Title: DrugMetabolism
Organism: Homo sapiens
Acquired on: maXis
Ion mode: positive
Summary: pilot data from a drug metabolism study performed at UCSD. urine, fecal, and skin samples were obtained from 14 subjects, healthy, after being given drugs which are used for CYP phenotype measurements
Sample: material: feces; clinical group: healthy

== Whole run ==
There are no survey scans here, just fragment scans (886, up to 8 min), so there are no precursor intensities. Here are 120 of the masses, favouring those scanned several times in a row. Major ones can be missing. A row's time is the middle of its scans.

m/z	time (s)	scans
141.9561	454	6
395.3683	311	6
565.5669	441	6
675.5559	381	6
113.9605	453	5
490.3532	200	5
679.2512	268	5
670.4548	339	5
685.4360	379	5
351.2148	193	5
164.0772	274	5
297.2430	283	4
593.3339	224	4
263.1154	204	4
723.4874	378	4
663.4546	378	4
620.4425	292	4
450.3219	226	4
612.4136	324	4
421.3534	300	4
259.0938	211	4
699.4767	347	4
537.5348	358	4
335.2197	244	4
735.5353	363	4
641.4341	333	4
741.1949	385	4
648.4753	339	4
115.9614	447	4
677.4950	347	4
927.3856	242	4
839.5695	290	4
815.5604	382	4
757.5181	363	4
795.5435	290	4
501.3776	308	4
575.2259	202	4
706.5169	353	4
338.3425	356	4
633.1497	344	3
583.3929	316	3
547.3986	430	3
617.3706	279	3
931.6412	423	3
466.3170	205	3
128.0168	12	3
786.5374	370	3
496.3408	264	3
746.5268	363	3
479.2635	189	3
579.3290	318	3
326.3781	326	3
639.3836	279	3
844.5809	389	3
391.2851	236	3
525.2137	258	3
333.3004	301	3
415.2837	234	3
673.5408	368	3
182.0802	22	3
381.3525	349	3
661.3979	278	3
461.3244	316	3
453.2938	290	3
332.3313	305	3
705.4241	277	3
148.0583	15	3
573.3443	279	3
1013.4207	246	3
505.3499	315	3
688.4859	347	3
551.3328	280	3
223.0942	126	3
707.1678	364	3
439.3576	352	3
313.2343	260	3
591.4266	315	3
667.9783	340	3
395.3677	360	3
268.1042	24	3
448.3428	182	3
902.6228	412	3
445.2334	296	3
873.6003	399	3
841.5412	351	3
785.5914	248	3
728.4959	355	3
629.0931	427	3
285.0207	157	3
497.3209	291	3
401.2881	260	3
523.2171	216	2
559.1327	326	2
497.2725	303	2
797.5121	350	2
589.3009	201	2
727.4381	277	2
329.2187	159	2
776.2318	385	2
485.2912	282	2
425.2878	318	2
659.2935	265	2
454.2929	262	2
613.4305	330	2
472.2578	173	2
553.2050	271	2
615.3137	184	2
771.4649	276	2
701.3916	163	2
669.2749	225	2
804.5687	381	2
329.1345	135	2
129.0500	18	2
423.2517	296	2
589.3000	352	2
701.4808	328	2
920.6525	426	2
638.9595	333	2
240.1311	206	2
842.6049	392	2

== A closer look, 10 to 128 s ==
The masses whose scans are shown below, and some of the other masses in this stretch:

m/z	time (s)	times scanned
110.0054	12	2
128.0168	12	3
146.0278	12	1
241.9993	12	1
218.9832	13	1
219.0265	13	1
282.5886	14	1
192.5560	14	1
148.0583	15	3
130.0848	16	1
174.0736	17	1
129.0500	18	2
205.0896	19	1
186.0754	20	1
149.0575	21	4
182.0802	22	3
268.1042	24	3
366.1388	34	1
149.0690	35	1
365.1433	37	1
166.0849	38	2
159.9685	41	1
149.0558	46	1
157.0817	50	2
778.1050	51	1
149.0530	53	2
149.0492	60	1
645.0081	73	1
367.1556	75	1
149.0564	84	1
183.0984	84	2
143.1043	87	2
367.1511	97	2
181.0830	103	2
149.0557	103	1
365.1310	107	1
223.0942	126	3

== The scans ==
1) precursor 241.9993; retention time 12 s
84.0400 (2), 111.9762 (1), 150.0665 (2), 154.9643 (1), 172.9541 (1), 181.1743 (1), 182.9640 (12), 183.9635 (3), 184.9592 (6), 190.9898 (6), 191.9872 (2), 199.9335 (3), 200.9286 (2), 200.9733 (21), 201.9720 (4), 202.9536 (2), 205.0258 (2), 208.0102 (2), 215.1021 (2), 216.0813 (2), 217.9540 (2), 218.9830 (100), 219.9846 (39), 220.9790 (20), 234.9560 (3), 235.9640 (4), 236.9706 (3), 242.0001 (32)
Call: Reads as inorganic or metal-containing ion.

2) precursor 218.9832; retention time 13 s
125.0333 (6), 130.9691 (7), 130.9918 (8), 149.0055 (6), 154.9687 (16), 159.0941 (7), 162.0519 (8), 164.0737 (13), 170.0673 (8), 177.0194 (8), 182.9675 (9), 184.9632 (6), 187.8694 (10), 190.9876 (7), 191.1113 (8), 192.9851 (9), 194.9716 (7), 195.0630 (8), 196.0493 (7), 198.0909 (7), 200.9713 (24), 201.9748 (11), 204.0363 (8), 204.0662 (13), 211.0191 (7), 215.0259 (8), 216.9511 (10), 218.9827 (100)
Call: Best ion formula, uncertain: C7H4N2NaO3S+. This spectrum alone may not be enough to confirm it.

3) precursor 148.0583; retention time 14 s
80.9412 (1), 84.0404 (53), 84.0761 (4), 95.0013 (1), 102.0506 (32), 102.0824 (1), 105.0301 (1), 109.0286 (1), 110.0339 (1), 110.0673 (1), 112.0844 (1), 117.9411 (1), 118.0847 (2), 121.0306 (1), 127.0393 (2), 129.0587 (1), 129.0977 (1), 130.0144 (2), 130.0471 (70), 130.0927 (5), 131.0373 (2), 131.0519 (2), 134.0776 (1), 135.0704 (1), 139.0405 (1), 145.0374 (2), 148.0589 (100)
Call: Best ion formula, uncertain: C3H11NNaO4+. Another ion of the same compound would help confirm this.
Peak formulas, by exact mass:
- m/z 148.0589 precursor
- m/z 130.0471 C3H9NNaO3+ (loss of H2O)
- m/z 84.0404 C2H7NNaO+ (loss of CH2O2 + H2O)

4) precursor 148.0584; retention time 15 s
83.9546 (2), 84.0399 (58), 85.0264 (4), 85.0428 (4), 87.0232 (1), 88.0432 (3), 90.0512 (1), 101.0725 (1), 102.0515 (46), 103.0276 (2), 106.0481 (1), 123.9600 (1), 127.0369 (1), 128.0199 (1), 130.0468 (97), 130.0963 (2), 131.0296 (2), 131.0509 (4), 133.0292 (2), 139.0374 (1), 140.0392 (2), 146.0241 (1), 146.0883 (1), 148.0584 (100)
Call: Best ion formula, uncertain: C3H11NNaO4+. Another ion of the same compound would help confirm this.
Peak formulas, by exact mass:
- m/z 148.0584 precursor
- m/z 130.0468 C3H9NNaO3+ (loss of H2O)
- m/z 84.0399 C2H7NNaO+ (loss of CH2O2 + H2O)

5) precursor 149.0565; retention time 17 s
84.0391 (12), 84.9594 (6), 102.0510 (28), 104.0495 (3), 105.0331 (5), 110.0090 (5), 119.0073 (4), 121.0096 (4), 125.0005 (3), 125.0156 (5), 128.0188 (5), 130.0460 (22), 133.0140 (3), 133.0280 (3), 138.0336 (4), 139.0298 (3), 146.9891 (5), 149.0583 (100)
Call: Best ion formula, uncertain: C7H10NaO2+. This scan alone may not settle the call.

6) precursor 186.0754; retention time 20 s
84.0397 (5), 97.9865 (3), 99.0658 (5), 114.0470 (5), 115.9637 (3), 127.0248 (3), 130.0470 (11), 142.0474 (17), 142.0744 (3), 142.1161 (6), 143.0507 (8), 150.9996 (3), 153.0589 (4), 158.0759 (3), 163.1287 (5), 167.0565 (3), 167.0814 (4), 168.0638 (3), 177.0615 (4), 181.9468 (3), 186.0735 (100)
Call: Best ion formula, uncertain: C8H12NO4+. Another ion of the same compound would help confirm this.

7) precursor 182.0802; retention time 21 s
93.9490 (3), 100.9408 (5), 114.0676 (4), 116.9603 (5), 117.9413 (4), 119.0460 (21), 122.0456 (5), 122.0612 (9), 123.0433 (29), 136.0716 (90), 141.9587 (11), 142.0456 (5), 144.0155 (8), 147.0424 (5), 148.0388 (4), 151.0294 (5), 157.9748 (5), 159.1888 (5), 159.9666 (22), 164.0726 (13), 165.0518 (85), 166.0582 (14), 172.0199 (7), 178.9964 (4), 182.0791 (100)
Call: The ion is C9H12NO3+. This scan alone may not settle the call.

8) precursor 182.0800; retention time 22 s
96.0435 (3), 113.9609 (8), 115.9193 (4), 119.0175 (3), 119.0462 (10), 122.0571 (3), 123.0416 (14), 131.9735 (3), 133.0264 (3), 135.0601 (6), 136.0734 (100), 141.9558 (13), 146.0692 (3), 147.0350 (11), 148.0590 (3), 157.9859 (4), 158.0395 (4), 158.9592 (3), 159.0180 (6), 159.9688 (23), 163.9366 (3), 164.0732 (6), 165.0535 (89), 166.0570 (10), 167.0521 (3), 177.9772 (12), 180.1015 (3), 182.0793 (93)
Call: Tyrosine, NC(Cc1ccc(O)cc1)C(=O)O; C9H11NO3, [M+H]+. No standard was run. Likely class: Carboxylic acids and derivatives. This scan alone may not settle the call.
Ranked candidates for C9H11NO3 [M+H]+:
- Tyrosine, NC(Cc1ccc(O)cc1)C(=O)O 0.91
- none of these 0.09
Peak formulas, by exact mass:
- m/z 182.0793 precursor
- m/z 165.0535 C9H9O3+ (loss of NH3)
- m/z 136.0734 C8H10NO+ tyrosine immonium

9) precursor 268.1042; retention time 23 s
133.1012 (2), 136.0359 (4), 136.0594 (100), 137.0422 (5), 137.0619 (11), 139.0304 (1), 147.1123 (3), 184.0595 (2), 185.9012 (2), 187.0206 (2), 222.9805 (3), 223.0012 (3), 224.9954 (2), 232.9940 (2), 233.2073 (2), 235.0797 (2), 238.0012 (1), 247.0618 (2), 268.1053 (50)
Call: Likely Adenosine, Nc1ncnc2c1ncn2C1OC(CO)C(O)C1O (C10H13N5O4, [M+H]+). Likely class: Purine nucleosides.
Ranked candidates for C10H13N5O4 [M+H]+:
- Adenosine, Nc1ncnc2c1ncn2C1OC(CO)C(O)C1O 0.90
- none of these 0.10
Peak formulas, by exact mass:
- m/z 268.1053 precursor
- m/z 136.0594 C4H10NO4+ (loss of C6H4N4)

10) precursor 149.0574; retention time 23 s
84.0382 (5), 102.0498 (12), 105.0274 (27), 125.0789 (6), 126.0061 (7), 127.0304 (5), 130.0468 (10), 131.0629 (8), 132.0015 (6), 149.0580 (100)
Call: Best ion formula, uncertain: C7H10NaO2+. This scan alone may not settle the call.

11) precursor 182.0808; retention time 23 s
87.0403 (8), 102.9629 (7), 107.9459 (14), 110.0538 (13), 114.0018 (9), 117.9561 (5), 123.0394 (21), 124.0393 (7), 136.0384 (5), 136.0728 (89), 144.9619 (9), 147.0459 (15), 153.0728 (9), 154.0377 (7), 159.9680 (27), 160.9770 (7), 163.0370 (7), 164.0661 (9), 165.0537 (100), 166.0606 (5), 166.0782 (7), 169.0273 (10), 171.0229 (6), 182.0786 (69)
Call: The ion is C9H12NO3+. This scan alone may not settle the call.

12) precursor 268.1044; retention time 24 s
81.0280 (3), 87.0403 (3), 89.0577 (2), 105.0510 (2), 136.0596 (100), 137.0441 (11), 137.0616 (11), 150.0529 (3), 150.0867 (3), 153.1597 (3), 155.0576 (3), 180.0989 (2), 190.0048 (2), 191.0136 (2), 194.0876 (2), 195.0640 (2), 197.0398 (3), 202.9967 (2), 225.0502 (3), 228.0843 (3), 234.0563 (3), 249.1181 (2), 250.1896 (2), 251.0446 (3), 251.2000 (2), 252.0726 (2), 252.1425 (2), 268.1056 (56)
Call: Likely Adenosine, Nc1ncnc2c1ncn2C1OC(CO)C(O)C1O (C10H13N5O4, [M+H]+).
Ranked candidates for C10H13N5O4 [M+H]+:
- Adenosine, Nc1ncnc2c1ncn2C1OC(CO)C(O)C1O 0.79
- none of these 0.21
Peak formulas, by exact mass:
- m/z 268.1056 precursor
- m/z 137.0441 C5H5N4O+ (loss of C5H9NO3)

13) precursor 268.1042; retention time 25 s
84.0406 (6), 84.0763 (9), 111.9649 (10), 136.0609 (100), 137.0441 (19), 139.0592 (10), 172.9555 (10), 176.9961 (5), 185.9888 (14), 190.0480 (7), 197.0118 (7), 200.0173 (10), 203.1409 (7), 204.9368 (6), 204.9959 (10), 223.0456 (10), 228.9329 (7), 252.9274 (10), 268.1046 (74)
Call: Likely Adenosine, Nc1ncnc2c1ncn2C1OC(CO)C(O)C1O (C10H13N5O4, [M+H]+). This scan alone may not settle the call.
Ranked candidates for C10H13N5O4 [M+H]+:
- Adenosine, Nc1ncnc2c1ncn2C1OC(CO)C(O)C1O 0.76
- none of these 0.24
Peak formulas, by exact mass:
- m/z 268.1046 precursor
- m/z 223.0456 C8H7N4O4+ (loss of C2H7N)
- m/z 139.0592 C5H7N4O+ (loss of C5H7NO3)
- m/z 137.0441 C5H5N4O+ (loss of C5H9NO3)
- m/z 136.0609 C5H6N5+ protonated adenine

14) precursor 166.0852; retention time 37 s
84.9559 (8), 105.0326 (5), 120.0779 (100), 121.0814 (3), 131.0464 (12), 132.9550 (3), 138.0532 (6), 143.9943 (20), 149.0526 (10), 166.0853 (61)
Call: Best ion formula, uncertain: C9H12NO2+. This scan alone may not settle the call.

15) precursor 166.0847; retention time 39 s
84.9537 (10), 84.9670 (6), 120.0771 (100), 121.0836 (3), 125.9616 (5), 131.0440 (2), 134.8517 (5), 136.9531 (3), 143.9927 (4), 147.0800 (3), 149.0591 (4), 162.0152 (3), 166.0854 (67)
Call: Best ion formula, uncertain: C9H12NO2+. This scan alone may not settle the call.

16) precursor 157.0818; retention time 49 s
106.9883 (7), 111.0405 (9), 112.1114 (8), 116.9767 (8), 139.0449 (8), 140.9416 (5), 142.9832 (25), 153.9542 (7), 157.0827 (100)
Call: Neutral losses: C2H6O to 111.0405.

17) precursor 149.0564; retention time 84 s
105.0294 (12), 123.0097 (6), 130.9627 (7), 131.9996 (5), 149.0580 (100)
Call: Best ion formula, uncertain: C7H10NaO2+. This scan alone may not settle the call.

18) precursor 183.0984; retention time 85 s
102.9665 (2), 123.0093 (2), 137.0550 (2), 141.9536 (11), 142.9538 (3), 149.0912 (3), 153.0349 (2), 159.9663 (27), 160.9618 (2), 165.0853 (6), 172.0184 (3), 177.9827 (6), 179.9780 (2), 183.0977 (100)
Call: Reads as inorganic or metal-containing ion. This scan alone may not settle the call.

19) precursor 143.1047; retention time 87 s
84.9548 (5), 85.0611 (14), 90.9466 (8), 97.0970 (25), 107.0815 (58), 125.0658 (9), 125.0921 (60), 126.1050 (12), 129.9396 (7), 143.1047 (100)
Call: Best ion formula, uncertain: C6H16NaO2+. Another ion of the same compound would help confirm this.
Peak formulas, by exact mass:
- m/z 143.1047 precursor
- m/z 125.0921 C6H14NaO+ (loss of H2O)

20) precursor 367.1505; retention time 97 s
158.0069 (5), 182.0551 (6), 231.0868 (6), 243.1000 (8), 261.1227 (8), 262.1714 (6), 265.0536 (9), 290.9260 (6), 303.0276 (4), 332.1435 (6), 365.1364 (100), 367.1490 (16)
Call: Candidate ion formulas, none certain: C15H28O8P+ 0.29; C17H23N2O7+ 0.26; C18H27N2O2S2+ 0.09.

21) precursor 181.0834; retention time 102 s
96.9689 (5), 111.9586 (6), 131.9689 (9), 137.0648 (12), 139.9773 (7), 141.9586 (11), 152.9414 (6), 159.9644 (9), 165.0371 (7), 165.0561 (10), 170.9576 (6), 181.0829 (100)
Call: Reads as inorganic or metal-containing ion. This scan alone may not settle the call.

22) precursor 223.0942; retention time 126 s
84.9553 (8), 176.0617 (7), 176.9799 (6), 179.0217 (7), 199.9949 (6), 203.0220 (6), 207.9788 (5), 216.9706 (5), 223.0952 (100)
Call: Best ion formula, uncertain: C10H16NaO4+. This scan alone may not settle the call.

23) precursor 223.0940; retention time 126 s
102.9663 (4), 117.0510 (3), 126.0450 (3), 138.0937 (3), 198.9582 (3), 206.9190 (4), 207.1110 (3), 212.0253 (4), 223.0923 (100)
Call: Best ion formula, uncertain: C10H16NaO4+. This scan alone may not settle the call.

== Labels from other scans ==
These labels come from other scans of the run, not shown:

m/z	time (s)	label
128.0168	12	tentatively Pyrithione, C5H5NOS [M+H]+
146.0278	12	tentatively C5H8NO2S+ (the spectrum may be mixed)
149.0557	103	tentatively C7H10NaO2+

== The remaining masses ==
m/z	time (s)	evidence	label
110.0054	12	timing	probably [M+H-H2O]+ of the molecule that gives 128.0168 (tentatively Pyrithione)
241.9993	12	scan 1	probably an inorganic or metal-containing ion
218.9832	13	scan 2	tentatively C7H4N2NaO3S+
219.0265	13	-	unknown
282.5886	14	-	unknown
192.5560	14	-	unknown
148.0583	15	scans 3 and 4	tentatively C3H11NNaO4+
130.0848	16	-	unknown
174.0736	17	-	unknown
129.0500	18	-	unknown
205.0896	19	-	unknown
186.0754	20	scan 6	tentatively C8H12NO4+
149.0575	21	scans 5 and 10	tentatively C7H10NaO2+
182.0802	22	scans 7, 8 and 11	likely Tyrosine, C9H11NO3 [M+H]+
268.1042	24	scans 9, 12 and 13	likely Adenosine, C10H13N5O4 [M+H]+
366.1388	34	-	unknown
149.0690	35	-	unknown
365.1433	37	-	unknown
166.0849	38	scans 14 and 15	tentatively C9H12NO2+
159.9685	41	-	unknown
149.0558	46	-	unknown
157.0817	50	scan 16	unknown
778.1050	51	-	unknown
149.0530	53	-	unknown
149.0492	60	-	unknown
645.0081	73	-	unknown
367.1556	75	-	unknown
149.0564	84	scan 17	tentatively C7H10NaO2+
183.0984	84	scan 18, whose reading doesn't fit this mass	unknown
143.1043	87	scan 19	tentatively C6H16NaO2+
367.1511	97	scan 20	unknown
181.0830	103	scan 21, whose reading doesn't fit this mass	unknown
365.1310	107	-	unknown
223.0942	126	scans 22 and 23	tentatively C10H16NaO4+

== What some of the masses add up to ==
- At 12 s, 2 masses probably come from one molecule, tentatively Pyrithione (C5H5NOS): 128.0168 [M+H]+ and 110.0054 [M+H-H2O]+.